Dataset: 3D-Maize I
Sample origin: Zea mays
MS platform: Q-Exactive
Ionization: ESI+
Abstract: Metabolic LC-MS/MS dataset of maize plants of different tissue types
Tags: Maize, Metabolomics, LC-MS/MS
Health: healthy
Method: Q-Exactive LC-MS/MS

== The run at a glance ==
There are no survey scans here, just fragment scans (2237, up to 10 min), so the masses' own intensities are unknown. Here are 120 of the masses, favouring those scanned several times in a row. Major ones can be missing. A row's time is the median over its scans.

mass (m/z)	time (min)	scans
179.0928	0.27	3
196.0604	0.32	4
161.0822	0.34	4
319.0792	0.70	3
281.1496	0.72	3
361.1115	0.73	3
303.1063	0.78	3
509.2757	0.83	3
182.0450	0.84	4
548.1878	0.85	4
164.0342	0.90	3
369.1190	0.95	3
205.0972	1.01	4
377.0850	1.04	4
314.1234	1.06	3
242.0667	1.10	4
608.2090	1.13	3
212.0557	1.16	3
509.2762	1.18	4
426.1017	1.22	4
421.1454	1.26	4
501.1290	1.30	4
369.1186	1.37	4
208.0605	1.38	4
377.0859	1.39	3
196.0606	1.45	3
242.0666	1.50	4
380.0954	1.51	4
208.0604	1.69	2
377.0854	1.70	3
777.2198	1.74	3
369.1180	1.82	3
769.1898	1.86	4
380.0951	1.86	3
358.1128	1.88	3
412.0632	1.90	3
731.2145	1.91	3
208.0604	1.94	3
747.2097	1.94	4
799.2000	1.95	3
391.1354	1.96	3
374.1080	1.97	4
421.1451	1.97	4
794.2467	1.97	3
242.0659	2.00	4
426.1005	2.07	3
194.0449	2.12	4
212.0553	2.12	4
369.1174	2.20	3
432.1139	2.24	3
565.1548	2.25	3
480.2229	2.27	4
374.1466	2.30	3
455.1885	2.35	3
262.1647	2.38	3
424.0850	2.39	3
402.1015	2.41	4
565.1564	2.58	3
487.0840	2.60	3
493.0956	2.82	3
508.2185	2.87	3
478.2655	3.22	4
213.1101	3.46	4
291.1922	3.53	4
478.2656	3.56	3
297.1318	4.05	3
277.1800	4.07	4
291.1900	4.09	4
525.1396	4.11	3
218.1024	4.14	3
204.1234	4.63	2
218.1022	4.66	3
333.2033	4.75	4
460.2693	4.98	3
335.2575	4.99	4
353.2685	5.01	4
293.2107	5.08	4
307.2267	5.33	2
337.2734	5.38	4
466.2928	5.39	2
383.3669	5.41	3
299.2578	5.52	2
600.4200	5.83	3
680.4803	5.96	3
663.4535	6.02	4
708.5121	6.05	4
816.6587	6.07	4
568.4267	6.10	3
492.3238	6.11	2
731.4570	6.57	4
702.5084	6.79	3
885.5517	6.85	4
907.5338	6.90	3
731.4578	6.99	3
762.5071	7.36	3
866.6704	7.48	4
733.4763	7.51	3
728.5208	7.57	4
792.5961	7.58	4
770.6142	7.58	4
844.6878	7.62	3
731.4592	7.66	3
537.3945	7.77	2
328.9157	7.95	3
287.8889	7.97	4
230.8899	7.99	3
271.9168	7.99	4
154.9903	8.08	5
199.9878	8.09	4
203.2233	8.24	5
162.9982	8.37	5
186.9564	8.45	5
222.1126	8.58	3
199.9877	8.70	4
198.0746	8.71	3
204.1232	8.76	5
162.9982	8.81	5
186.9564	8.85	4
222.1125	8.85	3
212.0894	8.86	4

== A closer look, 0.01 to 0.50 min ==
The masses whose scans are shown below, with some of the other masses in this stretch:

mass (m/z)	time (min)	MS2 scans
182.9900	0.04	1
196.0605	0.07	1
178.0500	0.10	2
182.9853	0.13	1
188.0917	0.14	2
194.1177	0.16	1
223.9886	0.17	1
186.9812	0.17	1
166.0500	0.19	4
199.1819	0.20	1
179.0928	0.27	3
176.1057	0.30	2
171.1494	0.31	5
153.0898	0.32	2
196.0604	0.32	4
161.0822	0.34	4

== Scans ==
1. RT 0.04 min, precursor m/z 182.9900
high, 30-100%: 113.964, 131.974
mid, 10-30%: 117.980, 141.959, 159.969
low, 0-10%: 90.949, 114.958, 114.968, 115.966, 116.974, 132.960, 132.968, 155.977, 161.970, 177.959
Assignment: Likely inorganic or metal-containing ion.

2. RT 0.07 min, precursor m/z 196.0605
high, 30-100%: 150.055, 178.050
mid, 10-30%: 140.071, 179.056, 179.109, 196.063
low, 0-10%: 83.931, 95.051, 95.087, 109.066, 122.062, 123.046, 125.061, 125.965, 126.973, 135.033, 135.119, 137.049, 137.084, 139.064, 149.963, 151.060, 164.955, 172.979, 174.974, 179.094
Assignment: Likely formula C9H9NO4 ([M+H]+, ion C9H10NO4+).
Peaks: m/z 178.050 C9H8NO3+ (H2O lost); m/z 150.055 C8H8NO2+ (CH2O2 lost); m/z 140.071 C7H10NO2+ (C2O2 lost)
Chance of each structure for C9H9NO4 [M+H]+: 2-Hydroxy-7-methoxy-2H-1,4-benzoxazin-3(4H)-one, COc1ccc2c(c1)OC(O)C(=O)N2 (0.37); something else (0.63)

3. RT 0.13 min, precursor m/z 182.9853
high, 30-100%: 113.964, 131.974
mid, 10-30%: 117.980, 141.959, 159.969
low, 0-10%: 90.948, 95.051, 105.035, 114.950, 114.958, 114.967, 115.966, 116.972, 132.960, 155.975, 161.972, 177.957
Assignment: Likely inorganic or metal-containing ion.

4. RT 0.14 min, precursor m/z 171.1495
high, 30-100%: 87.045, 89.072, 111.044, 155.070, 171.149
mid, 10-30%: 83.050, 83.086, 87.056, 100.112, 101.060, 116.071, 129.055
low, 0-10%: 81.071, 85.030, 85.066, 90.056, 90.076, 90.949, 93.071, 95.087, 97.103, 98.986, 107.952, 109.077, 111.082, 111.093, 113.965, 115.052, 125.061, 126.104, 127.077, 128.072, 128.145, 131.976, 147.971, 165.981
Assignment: Ion formula probably C9H19N2O+.

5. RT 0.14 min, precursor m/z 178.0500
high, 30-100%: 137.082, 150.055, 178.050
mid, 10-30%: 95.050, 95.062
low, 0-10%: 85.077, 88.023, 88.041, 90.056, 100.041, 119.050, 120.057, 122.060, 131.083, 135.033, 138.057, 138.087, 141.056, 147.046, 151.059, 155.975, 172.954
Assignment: Ion formula probably C9H8NO3+.

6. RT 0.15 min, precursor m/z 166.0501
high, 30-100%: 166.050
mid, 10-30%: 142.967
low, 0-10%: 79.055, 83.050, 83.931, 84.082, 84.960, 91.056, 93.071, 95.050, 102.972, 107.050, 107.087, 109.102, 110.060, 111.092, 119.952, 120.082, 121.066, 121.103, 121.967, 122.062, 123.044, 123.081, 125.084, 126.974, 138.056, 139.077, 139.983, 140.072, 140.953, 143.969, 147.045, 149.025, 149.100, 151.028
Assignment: Ion formula probably C8H8NO3+. A better scan would help confirm this.

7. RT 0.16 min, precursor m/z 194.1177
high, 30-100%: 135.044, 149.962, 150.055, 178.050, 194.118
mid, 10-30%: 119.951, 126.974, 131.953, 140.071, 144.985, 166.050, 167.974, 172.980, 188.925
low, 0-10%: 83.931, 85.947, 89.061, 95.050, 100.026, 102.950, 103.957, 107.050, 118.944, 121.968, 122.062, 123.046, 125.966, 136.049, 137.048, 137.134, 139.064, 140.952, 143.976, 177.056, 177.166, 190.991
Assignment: Ion formula C11H16NO2+; adduct and structure open. Some main peaks are unassigned, so the spectrum may be mixed.

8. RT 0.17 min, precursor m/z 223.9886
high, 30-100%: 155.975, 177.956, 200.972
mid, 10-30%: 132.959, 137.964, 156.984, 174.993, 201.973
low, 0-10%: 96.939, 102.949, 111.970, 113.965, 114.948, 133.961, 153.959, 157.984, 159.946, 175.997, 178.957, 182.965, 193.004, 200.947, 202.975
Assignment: Likely inorganic or metal-containing ion.

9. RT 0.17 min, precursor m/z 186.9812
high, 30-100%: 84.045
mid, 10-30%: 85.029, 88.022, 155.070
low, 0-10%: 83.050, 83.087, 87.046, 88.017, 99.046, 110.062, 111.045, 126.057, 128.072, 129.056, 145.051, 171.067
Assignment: Unknown.

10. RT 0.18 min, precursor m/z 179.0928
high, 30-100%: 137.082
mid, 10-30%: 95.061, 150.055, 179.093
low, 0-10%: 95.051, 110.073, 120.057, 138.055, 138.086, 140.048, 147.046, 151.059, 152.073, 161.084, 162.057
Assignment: Ion formula probably C8H11N4O+.
Peaks: m/z 179.093 C8H11N4O+ (precursor); m/z 137.082 C6H9N4+ (C2H2O lost); m/z 95.061 C5H7N2+ (C3H4N2O lost)

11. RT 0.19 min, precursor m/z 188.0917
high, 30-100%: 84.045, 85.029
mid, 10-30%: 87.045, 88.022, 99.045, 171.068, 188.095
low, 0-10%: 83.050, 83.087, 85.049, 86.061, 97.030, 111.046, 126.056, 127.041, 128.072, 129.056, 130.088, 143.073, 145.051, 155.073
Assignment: Ion formula C8H14NO4+; adduct and structure open.
Peaks: m/z 99.045 C5H7O2+ (C3H7NO2 lost); m/z 87.045 C4H7O2+; m/z 85.029 C4H5O2+; m/z 84.045 C4H6NO+

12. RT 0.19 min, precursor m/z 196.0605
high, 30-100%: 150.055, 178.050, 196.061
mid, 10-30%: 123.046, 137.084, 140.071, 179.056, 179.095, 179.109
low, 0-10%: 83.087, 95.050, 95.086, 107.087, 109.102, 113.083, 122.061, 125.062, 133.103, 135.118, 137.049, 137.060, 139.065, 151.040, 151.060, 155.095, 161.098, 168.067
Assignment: Likely formula C9H9NO4 ([M+H]+, ion C9H10NO4+).
Peaks: m/z 196.061 C9H10NO4+ (precursor); m/z 178.050 C9H8NO3+ (H2O lost); m/z 151.040 C8H7O3+ (CH3NO lost); m/z 150.055 C8H8NO2+ (CH2O2 lost); m/z 140.071 C7H10NO2+ (C2O2 lost); m/z 122.061 C7H8NO+ (C2H2O3 lost); m/z 95.050 C6H7O+
Chance of each structure for C9H9NO4 [M+H]+: 2-Hydroxy-7-methoxy-2H-1,4-benzoxazin-3(4H)-one, COc1ccc2c(c1)OC(O)C(=O)N2 (0.37); something else (0.63)

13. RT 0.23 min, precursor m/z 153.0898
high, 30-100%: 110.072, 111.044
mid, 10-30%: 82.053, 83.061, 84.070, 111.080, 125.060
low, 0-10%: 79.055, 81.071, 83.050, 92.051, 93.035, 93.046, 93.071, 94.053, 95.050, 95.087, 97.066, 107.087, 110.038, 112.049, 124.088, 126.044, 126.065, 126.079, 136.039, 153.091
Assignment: Likely formula C9H12O2 ([M+H]+, ion C9H13O2+).

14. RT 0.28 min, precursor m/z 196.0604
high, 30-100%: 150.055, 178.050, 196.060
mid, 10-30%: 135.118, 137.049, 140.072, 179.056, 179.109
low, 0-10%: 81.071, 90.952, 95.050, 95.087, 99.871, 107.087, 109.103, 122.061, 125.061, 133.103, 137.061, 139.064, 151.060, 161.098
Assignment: Likely formula C9H9NO4 ([M+H]+, ion C9H10NO4+).
Peaks: m/z 196.060 C9H10NO4+ (precursor); m/z 178.050 C9H8NO3+ (H2O lost); m/z 150.055 C8H8NO2+ (CH2O2 lost); m/z 122.061 C7H8NO+ (C2H2O3 lost); m/z 95.050 C6H7O+; m/z 81.071 C6H9+
Chance of each structure for C9H9NO4 [M+H]+: 2-Hydroxy-7-methoxy-2H-1,4-benzoxazin-3(4H)-one, COc1ccc2c(c1)OC(O)C(=O)N2 (0.37); something else (0.63)

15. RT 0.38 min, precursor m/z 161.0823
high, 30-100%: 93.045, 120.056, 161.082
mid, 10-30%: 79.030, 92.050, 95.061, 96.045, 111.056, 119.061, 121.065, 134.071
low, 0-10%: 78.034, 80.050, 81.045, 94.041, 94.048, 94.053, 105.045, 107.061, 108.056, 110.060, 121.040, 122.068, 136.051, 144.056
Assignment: Ion formula C8H9N4+; adduct and structure open.
Peaks: m/z 161.082 C8H9N4+ (precursor); m/z 134.071 C7H8N3+ (HCN lost); m/z 121.065 C6H7N3+•; m/z 120.056 C6H6N3+ (C2H3N lost); m/z 119.061 C7H7N2+ (CH2N2 lost); m/z 108.056 C5H6N3+ (C3H3N lost); m/z 107.061 C6H7N2+ (C2H2N2 lost); m/z 105.045 C6H5N2+ (C2H4N2 lost); m/z 95.061 C5H7N2+ (C3H2N2 lost); m/z 94.041 C4H4N3+ (C4H5N lost); m/z 93.045 C5H5N2+ (C3H4N2 lost); m/z 92.050 C6H6N+ (C2H3N3 lost); m/z 79.030 C4H3N2+ (C4H6N2 lost)

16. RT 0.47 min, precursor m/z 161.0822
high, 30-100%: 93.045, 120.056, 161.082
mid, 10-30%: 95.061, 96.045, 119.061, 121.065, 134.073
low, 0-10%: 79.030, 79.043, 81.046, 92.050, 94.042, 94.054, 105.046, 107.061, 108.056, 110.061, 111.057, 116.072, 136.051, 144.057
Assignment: Ion formula C8H9N4+; adduct and structure open.
Peaks: m/z 161.082 C8H9N4+ (precursor); m/z 121.065 C6H7N3+•; m/z 120.056 C6H6N3+ (C2H3N lost); m/z 119.061 C7H7N2+ (CH2N2 lost); m/z 108.056 C5H6N3+ (C3H3N lost); m/z 107.061 C6H7N2+ (C2H2N2 lost); m/z 95.061 C5H7N2+ (C3H2N2 lost); m/z 93.045 C5H5N2+ (C3H4N2 lost); m/z 92.050 C6H6N+ (C2H3N3 lost); m/z 79.030 C4H3N2+ (C4H6N2 lost)

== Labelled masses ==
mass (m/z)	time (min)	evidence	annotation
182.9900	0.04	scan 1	probably an inorganic or metal-containing ion
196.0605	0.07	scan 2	probably C9H9NO4 [M+H]+
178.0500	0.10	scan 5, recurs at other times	tentatively C9H8NO3+ (perhaps background, or a peak's tail)
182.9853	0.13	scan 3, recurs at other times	probably an inorganic or metal-containing ion (perhaps background, or a peak's tail)
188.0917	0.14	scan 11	C8H14NO4+
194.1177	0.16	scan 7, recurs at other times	probably C11H16NO2+ (the spectrum may be mixed) (perhaps background, or a peak's tail)
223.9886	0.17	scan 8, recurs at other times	probably an inorganic or metal-containing ion (perhaps background, or a peak's tail)
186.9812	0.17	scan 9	unassigned
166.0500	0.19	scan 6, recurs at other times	tentatively C8H8NO3+ (perhaps background, or a peak's tail)
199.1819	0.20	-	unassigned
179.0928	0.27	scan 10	tentatively C8H11N4O+
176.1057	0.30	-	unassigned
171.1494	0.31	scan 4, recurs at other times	tentatively C9H19N2O+ (perhaps background, or a peak's tail)
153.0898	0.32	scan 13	probably C9H12O2 [M+H]+
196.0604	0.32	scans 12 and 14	probably C9H9NO4 [M+H]+
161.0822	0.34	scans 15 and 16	C8H9N4+